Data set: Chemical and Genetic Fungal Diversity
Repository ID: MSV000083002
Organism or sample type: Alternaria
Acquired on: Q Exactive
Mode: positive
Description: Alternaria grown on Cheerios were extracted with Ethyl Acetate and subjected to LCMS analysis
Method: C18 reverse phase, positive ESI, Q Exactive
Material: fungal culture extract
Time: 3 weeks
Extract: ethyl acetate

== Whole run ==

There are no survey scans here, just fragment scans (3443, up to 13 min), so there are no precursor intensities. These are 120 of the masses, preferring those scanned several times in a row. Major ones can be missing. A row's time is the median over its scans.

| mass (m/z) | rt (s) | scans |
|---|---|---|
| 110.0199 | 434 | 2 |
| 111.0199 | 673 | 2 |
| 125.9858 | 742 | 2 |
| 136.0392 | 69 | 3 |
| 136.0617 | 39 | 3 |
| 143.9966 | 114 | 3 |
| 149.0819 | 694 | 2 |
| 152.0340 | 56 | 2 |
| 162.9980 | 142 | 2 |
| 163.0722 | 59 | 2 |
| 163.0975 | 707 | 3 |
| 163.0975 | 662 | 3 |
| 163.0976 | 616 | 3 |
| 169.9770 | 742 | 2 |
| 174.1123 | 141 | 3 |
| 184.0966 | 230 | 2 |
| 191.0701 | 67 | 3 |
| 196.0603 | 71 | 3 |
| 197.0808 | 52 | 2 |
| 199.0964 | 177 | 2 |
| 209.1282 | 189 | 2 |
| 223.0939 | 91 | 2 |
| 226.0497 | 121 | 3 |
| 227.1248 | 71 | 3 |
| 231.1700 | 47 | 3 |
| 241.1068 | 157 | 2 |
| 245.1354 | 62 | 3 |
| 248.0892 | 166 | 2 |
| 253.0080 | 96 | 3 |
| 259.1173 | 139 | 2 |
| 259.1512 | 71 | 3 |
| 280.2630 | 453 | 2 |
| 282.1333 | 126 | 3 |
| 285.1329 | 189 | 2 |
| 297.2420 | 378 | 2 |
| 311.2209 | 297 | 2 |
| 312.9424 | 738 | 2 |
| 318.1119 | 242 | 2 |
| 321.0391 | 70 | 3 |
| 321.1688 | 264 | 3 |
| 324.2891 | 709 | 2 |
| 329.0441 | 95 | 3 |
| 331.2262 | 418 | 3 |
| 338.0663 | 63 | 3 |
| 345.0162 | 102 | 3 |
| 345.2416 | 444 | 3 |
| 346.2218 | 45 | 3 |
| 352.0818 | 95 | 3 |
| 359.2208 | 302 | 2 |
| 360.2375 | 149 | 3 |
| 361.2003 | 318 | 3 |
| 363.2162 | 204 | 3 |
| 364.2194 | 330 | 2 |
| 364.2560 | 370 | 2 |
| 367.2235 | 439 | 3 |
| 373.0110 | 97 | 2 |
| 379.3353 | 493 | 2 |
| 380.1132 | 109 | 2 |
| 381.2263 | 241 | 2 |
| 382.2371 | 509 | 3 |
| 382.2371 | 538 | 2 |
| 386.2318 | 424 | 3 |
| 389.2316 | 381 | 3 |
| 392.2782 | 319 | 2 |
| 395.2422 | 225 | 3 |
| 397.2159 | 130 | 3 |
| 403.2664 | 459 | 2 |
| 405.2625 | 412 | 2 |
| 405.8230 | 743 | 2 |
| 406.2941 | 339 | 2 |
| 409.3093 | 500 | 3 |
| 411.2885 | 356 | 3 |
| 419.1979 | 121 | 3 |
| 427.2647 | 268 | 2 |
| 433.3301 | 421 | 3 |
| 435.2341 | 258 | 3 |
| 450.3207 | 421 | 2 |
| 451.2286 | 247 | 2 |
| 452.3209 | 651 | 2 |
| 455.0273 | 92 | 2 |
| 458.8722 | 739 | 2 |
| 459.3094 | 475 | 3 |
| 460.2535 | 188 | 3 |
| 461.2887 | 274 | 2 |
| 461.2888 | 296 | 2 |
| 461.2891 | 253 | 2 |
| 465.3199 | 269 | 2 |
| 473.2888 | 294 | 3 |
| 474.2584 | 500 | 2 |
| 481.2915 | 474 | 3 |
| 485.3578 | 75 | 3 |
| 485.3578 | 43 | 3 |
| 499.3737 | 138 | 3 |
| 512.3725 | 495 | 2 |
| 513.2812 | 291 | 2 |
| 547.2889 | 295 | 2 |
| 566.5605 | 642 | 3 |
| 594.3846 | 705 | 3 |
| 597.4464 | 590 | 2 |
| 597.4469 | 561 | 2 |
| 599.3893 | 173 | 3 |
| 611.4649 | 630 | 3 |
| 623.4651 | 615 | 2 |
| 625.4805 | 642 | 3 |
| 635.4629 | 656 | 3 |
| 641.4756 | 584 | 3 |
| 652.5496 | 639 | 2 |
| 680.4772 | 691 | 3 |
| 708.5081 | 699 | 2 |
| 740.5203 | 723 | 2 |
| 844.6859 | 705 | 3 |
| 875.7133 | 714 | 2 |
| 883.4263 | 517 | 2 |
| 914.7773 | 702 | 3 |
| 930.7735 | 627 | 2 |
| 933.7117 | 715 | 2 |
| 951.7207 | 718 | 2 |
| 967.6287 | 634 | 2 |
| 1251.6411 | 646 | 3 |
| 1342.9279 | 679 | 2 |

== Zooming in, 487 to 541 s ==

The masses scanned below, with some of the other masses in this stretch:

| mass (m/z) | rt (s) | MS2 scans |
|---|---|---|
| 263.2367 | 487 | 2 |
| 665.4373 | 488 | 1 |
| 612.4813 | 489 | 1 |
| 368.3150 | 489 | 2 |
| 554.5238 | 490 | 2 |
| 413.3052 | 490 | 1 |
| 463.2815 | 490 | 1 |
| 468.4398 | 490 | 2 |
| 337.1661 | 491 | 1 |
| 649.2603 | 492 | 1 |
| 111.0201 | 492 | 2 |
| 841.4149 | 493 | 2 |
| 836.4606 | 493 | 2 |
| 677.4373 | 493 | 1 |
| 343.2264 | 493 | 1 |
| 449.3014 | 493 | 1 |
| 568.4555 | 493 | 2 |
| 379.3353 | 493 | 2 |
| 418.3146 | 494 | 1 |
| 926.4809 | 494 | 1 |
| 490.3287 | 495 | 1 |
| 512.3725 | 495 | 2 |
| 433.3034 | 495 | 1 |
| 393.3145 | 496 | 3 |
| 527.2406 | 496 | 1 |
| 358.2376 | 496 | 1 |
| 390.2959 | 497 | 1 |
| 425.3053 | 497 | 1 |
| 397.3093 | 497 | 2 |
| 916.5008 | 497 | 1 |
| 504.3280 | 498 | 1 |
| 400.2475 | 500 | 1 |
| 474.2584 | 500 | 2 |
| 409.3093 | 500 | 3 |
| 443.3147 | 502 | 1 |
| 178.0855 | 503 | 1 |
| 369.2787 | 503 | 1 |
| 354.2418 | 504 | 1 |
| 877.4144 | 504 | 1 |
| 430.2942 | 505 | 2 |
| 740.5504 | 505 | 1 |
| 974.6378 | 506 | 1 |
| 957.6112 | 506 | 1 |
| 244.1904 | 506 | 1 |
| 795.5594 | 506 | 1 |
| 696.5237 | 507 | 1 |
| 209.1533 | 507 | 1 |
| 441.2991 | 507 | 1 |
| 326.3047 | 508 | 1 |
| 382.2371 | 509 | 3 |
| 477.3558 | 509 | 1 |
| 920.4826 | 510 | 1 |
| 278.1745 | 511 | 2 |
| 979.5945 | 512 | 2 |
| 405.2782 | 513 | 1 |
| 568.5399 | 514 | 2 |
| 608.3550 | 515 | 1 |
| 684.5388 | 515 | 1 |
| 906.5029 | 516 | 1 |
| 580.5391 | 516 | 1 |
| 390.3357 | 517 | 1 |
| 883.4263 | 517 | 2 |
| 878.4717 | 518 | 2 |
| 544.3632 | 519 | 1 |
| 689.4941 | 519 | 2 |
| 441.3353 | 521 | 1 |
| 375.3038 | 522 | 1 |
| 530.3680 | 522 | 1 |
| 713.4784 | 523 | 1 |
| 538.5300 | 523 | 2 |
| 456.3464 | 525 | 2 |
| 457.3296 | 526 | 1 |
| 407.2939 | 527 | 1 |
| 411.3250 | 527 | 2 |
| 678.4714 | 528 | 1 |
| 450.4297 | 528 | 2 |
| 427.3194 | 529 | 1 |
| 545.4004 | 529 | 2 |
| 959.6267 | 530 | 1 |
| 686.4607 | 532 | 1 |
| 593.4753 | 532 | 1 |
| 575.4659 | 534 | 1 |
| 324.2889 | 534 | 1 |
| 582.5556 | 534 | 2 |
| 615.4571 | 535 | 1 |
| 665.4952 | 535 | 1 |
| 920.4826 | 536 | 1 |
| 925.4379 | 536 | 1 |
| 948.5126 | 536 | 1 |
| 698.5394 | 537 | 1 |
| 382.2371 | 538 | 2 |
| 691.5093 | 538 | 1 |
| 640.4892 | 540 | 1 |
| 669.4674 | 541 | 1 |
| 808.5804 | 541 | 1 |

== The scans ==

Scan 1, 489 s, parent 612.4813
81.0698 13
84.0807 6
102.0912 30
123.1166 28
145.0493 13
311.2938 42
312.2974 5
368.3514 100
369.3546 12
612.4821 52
Best ion formula, uncertain: C35H66NO7+. Confidence 0.62.
Peak assignments:
- 612.4821 C35H66NO7+ precursor
- 368.3514 C23H46NO2+
- 311.2938 C20H39O2+
- 145.0493 C6H9O4+
- 123.1166 C9H15+
- 102.0912 C5H12NO+
- 84.0807 C5H10N+
- 81.0698 C6H9+
Chance of each structure for C35H65NO7 [M+H]+:
- CCCCCCCCCCCCCCCCCC(=O)OCCN1C(C)(C)CC(OC(=O)CCC(=O)OCCO)CC1(C)C (in silico), p=20%
- other, p=80%

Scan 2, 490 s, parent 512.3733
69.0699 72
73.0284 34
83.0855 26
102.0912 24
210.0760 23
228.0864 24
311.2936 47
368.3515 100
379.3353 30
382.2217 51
Best ion formula, uncertain: C32H50NO4+. This scan alone may not settle the call. Confidence 0.82.
Peak assignments:
- 379.3353 C28H43+
- 311.2936 C20H39O2+
- 210.0760 C10H12NO4+
- 102.0912 C5H12NO+
- 83.0855 C6H11+
- 73.0284 C3H5O2+
- 69.0699 C5H9+
Chance of each structure for C32H49NO4 [M+H]+:
- 1-(ergostan-3beta-yl)-aspartate, CC(C)C(C)C=CC(C)C1CCC2C3=CC=C4CC(OC(=O)C(N)CC(=O)O)CCC4(C)C3CCC21C, p=18%
- other, p=82%

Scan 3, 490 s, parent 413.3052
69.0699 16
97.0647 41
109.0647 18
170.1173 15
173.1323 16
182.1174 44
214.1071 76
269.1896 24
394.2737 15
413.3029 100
Best ion formula, uncertain: C27H41O3+.

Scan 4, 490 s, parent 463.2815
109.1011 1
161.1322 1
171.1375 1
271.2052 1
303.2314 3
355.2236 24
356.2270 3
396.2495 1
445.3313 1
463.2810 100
C28H40NaO4+; most likely C28H40O4 as [M+Na]+. No structure assigned. Confidence 0.81.
Peak assignments:
- 463.2810 C28H40NaO4+ precursor
- 355.2236 C21H32NaO3+
- 303.2314 C20H31O2+
- 271.2052 C19H27O+
- 171.1375 C10H19O2+
- 161.1322 C12H17+
- 109.1011 C8H13+
Chance of each structure for C28H40O4 [M+Na]+:
- Jiangxienone, CC(C)C(C)C=CC(C)C1CCC2C(=CC(=O)OC3(C)CCC=CC3=O)C(=O)CCC21C, p=43%
- other, p=57%

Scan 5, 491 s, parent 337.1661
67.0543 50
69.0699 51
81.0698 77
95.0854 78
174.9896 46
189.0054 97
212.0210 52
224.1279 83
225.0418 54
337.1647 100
Reads as metal adduct ion. Confidence 0.54.

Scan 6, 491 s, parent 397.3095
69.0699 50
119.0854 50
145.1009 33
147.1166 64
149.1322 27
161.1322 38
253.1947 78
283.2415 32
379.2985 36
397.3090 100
Ion formula C27H41O2+; adduct and structure open. Confidence 1.00.
Peak assignments:
- 397.3090 C27H41O2+ precursor
- 379.2985 C27H39O+
- 283.2415 C21H31+
- 253.1947 C19H25+
- 161.1322 C12H17+
- 149.1322 C11H17+
- 147.1166 C11H15+
- 145.1009 C11H13+
- 119.0854 C9H11+
- 69.0699 C5H9+

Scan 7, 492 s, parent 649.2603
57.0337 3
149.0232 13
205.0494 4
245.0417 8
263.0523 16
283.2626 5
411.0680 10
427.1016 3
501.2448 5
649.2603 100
C34H42NaO11+; most likely C34H42O11 as [M+Na]+. No structure assigned. Confidence 0.78.
Peak assignments:
- 649.2603 C34H42NaO11+ precursor
- 501.2448 C26H38NaO8+
- 427.1016 C22H19O9+
- 411.0680 C19H16NaO9+
- 283.2626 C18H35O2+
- 263.0523 C11H12NaO6+
- 245.0417 C11H10NaO5+
- 205.0494 C11H9O4+
- 149.0232 C8H5O3+
- 57.0337 C3H5O+

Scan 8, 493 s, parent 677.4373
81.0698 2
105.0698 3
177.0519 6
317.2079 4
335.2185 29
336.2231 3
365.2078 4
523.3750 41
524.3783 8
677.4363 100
By mass alone: 105.0698 C8H9+, 81.0698 C6H9+.

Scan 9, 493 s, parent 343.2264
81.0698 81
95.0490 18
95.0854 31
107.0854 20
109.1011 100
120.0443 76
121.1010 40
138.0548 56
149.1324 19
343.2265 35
Ion formula C22H31O3+; adduct and structure open. Confidence 1.00. Likely class: Prenol lipids.
Peak assignments:
- 343.2265 C22H31O3+ precursor
- 149.1324 C11H17+
- 109.1011 C8H13+
- 107.0854 C8H11+
- 95.0854 C7H11+
- 95.0490 C6H7O+
- 81.0698 C6H9+

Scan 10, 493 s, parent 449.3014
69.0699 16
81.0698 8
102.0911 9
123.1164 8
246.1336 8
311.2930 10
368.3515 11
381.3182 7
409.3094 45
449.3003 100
C28H42NaO3+; most likely C28H42O3 as [M+Na]+. No structure assigned. Confidence 0.77.
Peak assignments:
- 449.3003 C28H42NaO3+ precursor
- 409.3094 C28H41O2+
- 311.2930 C20H39O2+
- 123.1164 C9H15+
- 81.0698 C6H9+
- 69.0699 C5H9+

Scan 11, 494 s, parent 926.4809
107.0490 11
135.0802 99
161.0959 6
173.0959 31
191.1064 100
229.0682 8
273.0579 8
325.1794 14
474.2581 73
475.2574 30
Tentatively CC(C)(c1ccc(OCC(O)COc2ccc(C(C)(C)c3ccc(OCC4CO4)cc3)cc2)cc1)c1ccc(OCC(O)COc2ccc(C(C)(C)c3ccc(OCC4CO4)cc3)cc2)cc1 (C57H64O10, [M+NH4]+). Confidence 0.60. Likely class: Benzene and substituted derivatives. This scan alone may not settle the call.
Peak assignments:
- 325.1794 C21H25O3+
- 191.1064 C12H15O2+
- 173.0959 C12H13O+
- 161.0959 C11H13O+
- 135.0802 C9H11O+
- 107.0490 C7H7O+
Chance of each structure for C57H64O10 [M+NH4]+:
- CC(C)(c1ccc(OCC(O)COc2ccc(C(C)(C)c3ccc(OCC4CO4)cc3)cc2)cc1)c1ccc(OCC(O)COc2ccc(C(C)(C)c3ccc(OCC4CO4)cc3)cc2)cc1, p=60%
- other, p=40%

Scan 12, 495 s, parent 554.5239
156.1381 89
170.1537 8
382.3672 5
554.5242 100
Best formula C33H67N3O3 as [M+H]+; not identified further.
Peak assignments:
- 554.5242 C33H68N3O3+ precursor
- 382.3672 C24H48NO2+
- 170.1537 C10H20NO+
- 156.1381 C9H18NO+

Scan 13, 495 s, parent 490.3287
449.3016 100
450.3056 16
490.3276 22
Best ion formula, uncertain: C30H45NNaO3+. This ion alone may not settle the call. Confidence 0.74.
Peak assignments:
- 490.3276 C30H45NNaO3+ precursor
- 449.3016 C28H42NaO3+

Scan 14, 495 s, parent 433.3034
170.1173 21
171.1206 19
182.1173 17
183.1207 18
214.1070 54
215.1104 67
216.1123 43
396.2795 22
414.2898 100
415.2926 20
By mass alone: 170.1173 C9H16NO2+.

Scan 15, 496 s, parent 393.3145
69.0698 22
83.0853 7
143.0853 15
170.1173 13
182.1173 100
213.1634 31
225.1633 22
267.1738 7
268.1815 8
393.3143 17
Best ion formula, uncertain: C28H41O+. This scan alone may not settle the call. Some main peaks are unassigned, so the spectrum may be mixed.

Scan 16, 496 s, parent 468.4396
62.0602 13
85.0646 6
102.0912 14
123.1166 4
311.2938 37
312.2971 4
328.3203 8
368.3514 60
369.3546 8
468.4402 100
[M+H]+ of C29H57NO3; probably CCCCCCCCCCCCCCCCCC(=O)OCCN1C(C)(C)CC(O)CC1(C)C or a near isomer. Confidence 0.71. Likely class: Fatty Acyls.
Peak assignments:
- 468.4402 C29H58NO3+ precursor
- 368.3514 C23H46NO2+
- 328.3203 C20H42NO2+
- 311.2938 C20H39O2+
- 123.1166 C9H15+
- 102.0912 C5H12NO+
- 85.0646 C5H9O+
- 62.0602 C2H8NO+

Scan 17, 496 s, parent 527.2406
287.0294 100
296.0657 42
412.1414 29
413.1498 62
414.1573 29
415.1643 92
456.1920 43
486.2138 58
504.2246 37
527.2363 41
Unknown.

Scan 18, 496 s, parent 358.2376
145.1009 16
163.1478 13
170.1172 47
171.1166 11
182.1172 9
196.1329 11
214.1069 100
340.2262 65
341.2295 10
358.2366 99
Losses from the precursor: H2O to 340.2262. By mass alone: 171.1166 C13H15+, 170.1172 C9H16NO2+, 163.1478 C12H19+, 145.1009 C11H13+.

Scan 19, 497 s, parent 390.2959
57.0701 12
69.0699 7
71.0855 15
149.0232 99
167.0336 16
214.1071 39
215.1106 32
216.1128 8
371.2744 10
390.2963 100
Best ion formula, uncertain: C22H41NNaO3+.

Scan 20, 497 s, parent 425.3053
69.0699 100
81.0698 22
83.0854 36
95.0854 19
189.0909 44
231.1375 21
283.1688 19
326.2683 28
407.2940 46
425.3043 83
Ion formula C28H41O3+; adduct and structure open. Confidence 1.00.
Peak assignments:
- 425.3043 C28H41O3+ precursor
- 407.2940 C28H39O2+
- 283.1688 C19H23O2+
- 231.1375 C15H19O2+
- 189.0909 C12H13O2+
- 95.0854 C7H11+
- 83.0854 C6H11+
- 81.0698 C6H9+
- 69.0699 C5H9+

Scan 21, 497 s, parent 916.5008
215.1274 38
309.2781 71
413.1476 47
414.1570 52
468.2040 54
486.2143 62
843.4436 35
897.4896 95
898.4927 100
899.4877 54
Losses from the precursor: H2O to 898.4927.

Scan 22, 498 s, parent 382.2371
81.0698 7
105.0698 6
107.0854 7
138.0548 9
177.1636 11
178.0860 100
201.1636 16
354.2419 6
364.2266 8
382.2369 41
Ion formula C24H32NO3+; adduct and structure open. Confidence 1.00.
Peak assignments:
- 382.2369 C24H32NO3+ precursor
- 364.2266 C24H30NO2+
- 354.2419 C23H32NO2+
- 201.1636 C15H21+
- 178.0860 C10H12NO2+
- 177.1636 C13H21+
- 138.0548 C7H8NO2+
- 107.0854 C8H11+
- 105.0698 C8H9+
- 81.0698 C6H9+

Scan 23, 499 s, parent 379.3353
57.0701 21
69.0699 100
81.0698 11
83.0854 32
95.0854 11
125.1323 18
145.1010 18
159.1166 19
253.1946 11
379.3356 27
Ion formula C28H43+; adduct and structure open. Confidence 1.00. Likely class: Steroids and steroid derivatives.
Peak assignments:
- 379.3356 C28H43+ precursor
- 253.1946 C19H25+
- 159.1166 C12H15+
- 145.1010 C11H13+
- 125.1323 C9H17+
- 95.0854 C7H11+
- 83.0854 C6H11+
- 81.0698 C6H9+
- 69.0699 C5H9+
- 57.0701 C4H9+

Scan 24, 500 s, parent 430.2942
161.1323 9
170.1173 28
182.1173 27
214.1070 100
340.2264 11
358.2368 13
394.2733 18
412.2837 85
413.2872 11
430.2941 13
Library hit: CCC(C)c1c(O)c(C(=O)C2C3C(C)CC(C)CC3C=CC2C2(C)OC2C)c(O)n1C; C26H39NO4; [M+H]+.
Peak assignments:
- 430.2941 C26H40NO4+ precursor
- 412.2837 C26H38NO3+
- 394.2733 C26H36NO2+
- 358.2368 C22H32NO3+ (piece *C1C=CC2CC(C)CC(C)C2C1C(=O)c1c(O)c(C(C)CC)n(C)c1O)
- 340.2264 C22H30NO2+
- 214.1070 C10H16NO4+
- 182.1173 C10H16NO2+
- 170.1173 C9H16NO2+ (piece *c1c(O)c(C(C)CC)n(C)c1O)
- 161.1323 C12H17+

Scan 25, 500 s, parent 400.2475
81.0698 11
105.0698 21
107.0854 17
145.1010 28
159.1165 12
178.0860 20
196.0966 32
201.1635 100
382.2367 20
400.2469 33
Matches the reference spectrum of Altersetin. Formula C24H33NO4, ion [M+H]+, structure CC=CC=CC1C=CC2CC(C)CCC2C1(C)C(O)=C1C(=O)C(C(C)O)N=C1O. Alternative with the same formula: CC=CC=CC1C=CC2CC(C)CCC2C1(C)C(=O)c1c(O)[nH]c(C(C)O)c1O. Compound class: Pyrrolines.
Peak assignments:
- 400.2469 C24H34NO4+ precursor
- 382.2367 C24H32NO3+
- 201.1635 C15H21+
- 196.0966 C10H14NO3+
- 178.0860 C10H12NO2+
- 159.1165 C12H15+
- 145.1010 C11H13+
- 107.0854 C8H11+
- 105.0698 C8H9+
- 81.0698 C6H9+

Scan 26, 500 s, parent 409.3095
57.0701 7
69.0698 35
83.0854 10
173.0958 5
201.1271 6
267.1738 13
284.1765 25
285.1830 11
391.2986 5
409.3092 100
Best ion formula, uncertain: C28H41O2+. Confidence 0.89.
Peak assignments:
- 409.3092 C28H41O2+ precursor
- 391.2986 C28H39O+
- 284.1765 C19H24O2+•
- 267.1738 C19H23O+
- 201.1271 C14H17O+
- 173.0958 C12H13O+
- 83.0854 C6H11+
- 69.0698 C5H9+
- 57.0701 C4H9+

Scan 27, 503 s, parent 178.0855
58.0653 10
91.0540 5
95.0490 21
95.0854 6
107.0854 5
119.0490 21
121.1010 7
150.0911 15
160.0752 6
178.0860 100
Best ion formula, uncertain: C10H12NO2+. Confidence 0.56.
Peak assignments:
- 178.0860 C10H12NO2+ precursor
- 160.0752 C10H10NO+
- 150.0911 C9H12NO+
- 119.0490 C8H7O+
- 107.0854 C8H11+
- 95.0854 C7H11+
- 95.0490 C6H7O+
- 91.0540 C7H7+
- 58.0653 C3H8N+

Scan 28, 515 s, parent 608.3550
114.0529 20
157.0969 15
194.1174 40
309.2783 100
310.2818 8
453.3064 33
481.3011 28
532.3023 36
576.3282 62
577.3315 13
Losses from the precursor: CH4O to 576.3282. By mass alone: 157.0969 C7H13N2O2+.

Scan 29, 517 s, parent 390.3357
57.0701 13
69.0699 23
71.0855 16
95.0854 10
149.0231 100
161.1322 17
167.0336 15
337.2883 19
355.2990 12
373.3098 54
C25H44NO2+; most likely C25H40O2 as [M+NH4]+. No structure assigned. Confidence 0.77.
Peak assignments:
- 373.3098 C25H41O2+
- 355.2990 C25H39O+
- 337.2883 C25H37+
- 161.1322 C12H17+
- 95.0854 C7H11+
- 71.0855 C5H11+
- 69.0699 C5H9+
- 57.0701 C4H9+

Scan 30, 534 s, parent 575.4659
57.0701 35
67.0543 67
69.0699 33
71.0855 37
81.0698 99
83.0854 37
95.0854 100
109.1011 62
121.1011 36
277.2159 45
Best ion formula, uncertain: C36H63O5+.
Peak assignments:
- 277.2159 C18H29O2+
- 109.1011 C8H13+
- 95.0854 C7H11+
- 83.0854 C6H11+
- 81.0698 C6H9+
- 71.0855 C5H11+
- 69.0699 C5H9+
- 67.0543 C5H7+
- 57.0701 C4H9+

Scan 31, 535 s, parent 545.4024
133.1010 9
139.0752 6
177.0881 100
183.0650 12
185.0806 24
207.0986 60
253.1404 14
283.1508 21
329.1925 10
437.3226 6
By mass alone: 139.0752 C8H11O2+, 133.1010 C10H13+.

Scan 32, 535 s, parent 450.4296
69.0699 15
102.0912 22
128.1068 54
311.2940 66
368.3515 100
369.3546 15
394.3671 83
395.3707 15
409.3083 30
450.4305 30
Ion formula C29H56NO2+; adduct and structure open. This scan alone may not settle the call. Confidence 0.91.
Peak assignments:
- 450.4305 C29H56NO2+ precursor
- 394.3671 C25H48NO2+
- 368.3515 C23H46NO2+
- 311.2940 C20H39O2+
- 128.1068 C7H14NO+
- 102.0912 C5H12NO+
- 69.0699 C5H9+

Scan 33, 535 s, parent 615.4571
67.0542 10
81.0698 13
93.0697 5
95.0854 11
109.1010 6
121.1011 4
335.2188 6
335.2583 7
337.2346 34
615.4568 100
C36H64NaO6+; most likely C36H64O6 as [M+Na]+. No structure assigned. This scan alone may not settle the call. Confidence 0.75.
Peak assignments:
- 615.4568 C36H64NaO6+ precursor
- 337.2346 C18H34NaO4+
- 335.2583 C21H35O3+
- 335.2188 C18H32NaO4+
- 109.1010 C8H13+
- 95.0854 C7H11+
- 93.0697 C7H9+
- 81.0698 C6H9+
- 67.0542 C5H7+

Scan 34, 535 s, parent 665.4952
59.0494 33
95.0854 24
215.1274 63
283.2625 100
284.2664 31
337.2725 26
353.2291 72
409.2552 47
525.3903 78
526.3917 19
Best ion formula, uncertain: C37H70NaO8+.
Peak assignments:
- 409.2552 C21H38NaO6+
- 353.2291 C18H34NaO5+
- 337.2725 C21H37O3+
- 283.2625 C18H35O2+
- 215.1274 C11H19O4+
- 95.0854 C7H11+
- 59.0494 C3H7O+

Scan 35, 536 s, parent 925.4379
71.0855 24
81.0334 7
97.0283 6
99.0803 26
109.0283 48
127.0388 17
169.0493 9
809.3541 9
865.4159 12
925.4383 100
Best ion formula, uncertain: C44H70NaO19+. Confidence 0.69.
Peak assignments:
- 925.4383 C44H70NaO19+ precursor
- 865.4159 C42H66NaO17+
- 809.3541 C38H58NaO17+
- 169.0493 C8H9O4+
- 127.0388 C6H7O3+
- 109.0283 C6H5O2+
- 99.0803 C6H11O+
- 97.0283 C5H5O2+
- 81.0334 C5H5O+
- 71.0855 C5H11+

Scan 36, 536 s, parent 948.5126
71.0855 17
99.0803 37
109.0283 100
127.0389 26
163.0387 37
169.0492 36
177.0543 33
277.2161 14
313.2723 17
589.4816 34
By mass alone: 169.0492 C8H9O4+, 127.0389 C6H7O3+, 109.0283 C6H5O2+, 99.0803 C6H11O+, 71.0855 C5H11+.

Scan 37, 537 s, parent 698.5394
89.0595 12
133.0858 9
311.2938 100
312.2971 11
[M+NH4]+ of C36H72O11; probably CCCCCCCCCCCCCCCCCC(=O)OCCOCCOCCOCCOCCOCCOCCOCCOCCO or a near isomer. Confidence 0.74.
Peak assignments:
- 311.2938 C20H39O2+
- 133.0858 C6H13O3+
- 89.0595 C4H9O2+

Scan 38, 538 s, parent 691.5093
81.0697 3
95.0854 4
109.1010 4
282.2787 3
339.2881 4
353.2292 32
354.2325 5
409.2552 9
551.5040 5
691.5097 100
Best ion formula, uncertain: C36H71N2O10+. This ion alone may not settle the call.

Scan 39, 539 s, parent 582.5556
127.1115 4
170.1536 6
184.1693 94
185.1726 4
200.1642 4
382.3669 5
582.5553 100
Best ion formula, uncertain: C35H72N3O3+. This scan alone may not settle the call. Confidence 0.72.
Peak assignments:
- 582.5553 C35H72N3O3+ precursor
- 382.3669 C24H48NO2+
- 200.1642 C11H22NO2+
- 184.1693 C11H22NO+
- 170.1536 C10H20NO+
- 127.1115 C8H15O+

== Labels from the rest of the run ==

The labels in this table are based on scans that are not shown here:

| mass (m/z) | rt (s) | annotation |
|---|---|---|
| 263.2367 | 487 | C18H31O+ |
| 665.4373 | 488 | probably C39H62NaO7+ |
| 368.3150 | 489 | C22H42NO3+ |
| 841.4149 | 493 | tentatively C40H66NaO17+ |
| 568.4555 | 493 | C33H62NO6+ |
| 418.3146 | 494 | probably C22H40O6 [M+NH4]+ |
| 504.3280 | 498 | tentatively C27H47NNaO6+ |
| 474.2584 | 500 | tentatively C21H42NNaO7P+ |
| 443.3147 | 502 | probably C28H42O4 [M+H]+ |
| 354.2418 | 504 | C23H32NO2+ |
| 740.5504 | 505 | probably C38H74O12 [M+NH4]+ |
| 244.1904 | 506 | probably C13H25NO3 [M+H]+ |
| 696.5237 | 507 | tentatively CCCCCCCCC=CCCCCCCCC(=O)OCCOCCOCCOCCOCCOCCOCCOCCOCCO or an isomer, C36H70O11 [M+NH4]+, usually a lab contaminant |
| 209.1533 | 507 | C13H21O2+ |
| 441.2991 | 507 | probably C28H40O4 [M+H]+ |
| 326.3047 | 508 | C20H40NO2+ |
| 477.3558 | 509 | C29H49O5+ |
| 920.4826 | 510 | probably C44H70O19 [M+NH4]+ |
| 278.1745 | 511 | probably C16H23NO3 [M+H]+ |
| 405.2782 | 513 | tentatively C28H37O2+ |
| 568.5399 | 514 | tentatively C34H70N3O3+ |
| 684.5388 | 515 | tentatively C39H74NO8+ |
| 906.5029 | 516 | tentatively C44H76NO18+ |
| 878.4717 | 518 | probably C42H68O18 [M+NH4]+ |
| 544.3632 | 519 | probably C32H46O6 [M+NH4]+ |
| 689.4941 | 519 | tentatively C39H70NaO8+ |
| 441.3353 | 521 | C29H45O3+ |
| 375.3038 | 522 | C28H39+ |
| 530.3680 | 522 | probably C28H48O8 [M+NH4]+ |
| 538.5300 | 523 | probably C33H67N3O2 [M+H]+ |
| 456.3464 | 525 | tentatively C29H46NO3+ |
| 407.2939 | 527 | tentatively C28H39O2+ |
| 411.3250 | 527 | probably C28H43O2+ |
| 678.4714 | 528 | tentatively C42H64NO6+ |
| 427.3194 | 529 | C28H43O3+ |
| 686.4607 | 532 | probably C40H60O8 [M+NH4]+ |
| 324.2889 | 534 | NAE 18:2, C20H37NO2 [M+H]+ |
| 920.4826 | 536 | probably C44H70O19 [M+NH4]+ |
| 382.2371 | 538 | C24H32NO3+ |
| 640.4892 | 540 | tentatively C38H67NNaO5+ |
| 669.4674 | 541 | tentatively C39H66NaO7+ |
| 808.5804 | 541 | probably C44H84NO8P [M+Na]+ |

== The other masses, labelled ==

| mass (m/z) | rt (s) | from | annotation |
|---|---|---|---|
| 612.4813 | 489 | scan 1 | tentatively C35H66NO7+ |
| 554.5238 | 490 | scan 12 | probably C33H67N3O3 [M+H]+ |
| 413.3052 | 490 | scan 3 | tentatively C27H41O3+ |
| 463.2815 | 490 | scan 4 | probably C28H40O4 [M+Na]+ |
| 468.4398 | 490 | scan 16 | likely CCCCCCCCCCCCCCCCCC(=O)OCCN1C(C)(C)CC(O)CC1(C)C or an isomer, C29H57NO3 [M+H]+, usually a lab contaminant |
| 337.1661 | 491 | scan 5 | probably a metal adduct ion |
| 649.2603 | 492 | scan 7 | probably C34H42O11 [M+Na]+ |
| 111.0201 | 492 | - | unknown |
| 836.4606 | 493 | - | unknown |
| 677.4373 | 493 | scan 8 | unknown |
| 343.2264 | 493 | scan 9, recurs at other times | C22H31O3+ (perhaps background, or a peak's tail) |
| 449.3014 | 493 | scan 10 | probably C28H42O3 [M+Na]+ |
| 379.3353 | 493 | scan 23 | C28H43+ |
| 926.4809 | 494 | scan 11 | tentatively CC(C)(c1ccc(OCC(O)COc2ccc(C(C)(C)c3ccc(OCC4CO4)cc3)cc2)cc1)c1ccc(OCC(O)COc2ccc(C(C)(C)c3ccc(OCC4CO4)cc3)cc2)cc1, C57H64O10 [M+NH4]+, usually a lab contaminant |
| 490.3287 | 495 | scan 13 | tentatively C30H45NNaO3+ |
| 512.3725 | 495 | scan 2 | tentatively C32H50NO4+ |
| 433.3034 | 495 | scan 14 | unknown |
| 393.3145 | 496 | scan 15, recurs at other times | tentatively C28H41O+ (the spectrum may be mixed) (perhaps background, or a peak's tail) |
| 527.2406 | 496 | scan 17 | unknown |
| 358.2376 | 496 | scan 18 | unknown |
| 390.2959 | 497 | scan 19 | tentatively C22H41NNaO3+ |
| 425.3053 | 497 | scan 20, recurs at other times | C28H41O3+ (perhaps background, or a peak's tail) |
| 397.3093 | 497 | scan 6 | C27H41O2+ |
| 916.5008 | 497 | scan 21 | unknown |
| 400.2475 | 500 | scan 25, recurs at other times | putatively Altersetin or an isomer, C24H33NO4 [M+H]+ (perhaps background, or a peak's tail) |
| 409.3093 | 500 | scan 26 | tentatively C28H41O2+ |
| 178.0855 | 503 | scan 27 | tentatively C10H12NO2+ |
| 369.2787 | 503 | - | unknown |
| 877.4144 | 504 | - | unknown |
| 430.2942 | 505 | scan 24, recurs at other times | putatively CCC(C)c1c(O)c(C(=O)C2C3C(C)CC(C)CC3C=CC2C2(C)OC2C)c(O)n1C, C26H39NO4 [M+H]+ (perhaps background, or a peak's tail) |
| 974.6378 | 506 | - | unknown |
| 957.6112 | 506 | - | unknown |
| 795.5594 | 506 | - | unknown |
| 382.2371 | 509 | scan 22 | C24H32NO3+ |
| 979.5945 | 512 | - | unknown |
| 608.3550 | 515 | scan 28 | unknown |
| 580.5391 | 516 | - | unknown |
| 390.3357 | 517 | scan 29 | probably C25H40O2 [M+NH4]+ |
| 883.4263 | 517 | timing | probably [M+Na]+ of the molecule that gives 878.4717 (C42H68O18) |
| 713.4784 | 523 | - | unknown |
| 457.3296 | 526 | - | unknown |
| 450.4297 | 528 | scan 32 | probably C29H56NO2+ |
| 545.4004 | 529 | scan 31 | unknown |
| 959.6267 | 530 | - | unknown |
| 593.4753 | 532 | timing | probably [M+H]+ of the molecule that gives 615.4571 (C36H64O6) |
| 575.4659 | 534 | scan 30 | tentatively C36H63O5+ |
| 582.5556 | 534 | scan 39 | tentatively C35H72N3O3+ |
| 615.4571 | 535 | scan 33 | probably C36H64O6 [M+Na]+ |
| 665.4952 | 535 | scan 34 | tentatively C37H70NaO8+ |
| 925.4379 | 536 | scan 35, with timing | probably [M+Na]+ of the molecule that gives 920.4826 (C44H70O19) |
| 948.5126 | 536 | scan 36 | unknown |
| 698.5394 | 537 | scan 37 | likely CCCCCCCCCCCCCCCCCC(=O)OCCOCCOCCOCCOCCOCCOCCOCCOCCO or an isomer, C36H72O11 [M+NH4]+, usually a lab contaminant |
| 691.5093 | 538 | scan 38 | tentatively C36H71N2O10+ |

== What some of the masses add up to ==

- At 518 s, 2 masses probably come from one molecule, C42H68O18: 878.4717 [M+NH4]+ and 883.4263 [M+Na]+.
- At 535 s, 2 masses probably come from one molecule, C36H64O6: 615.4571 [M+Na]+ and 593.4753 [M+H]+.
- At 536 s, 2 masses probably come from one molecule, C44H70O19: 920.4826 [M+NH4]+ and 925.4379 [M+Na]+.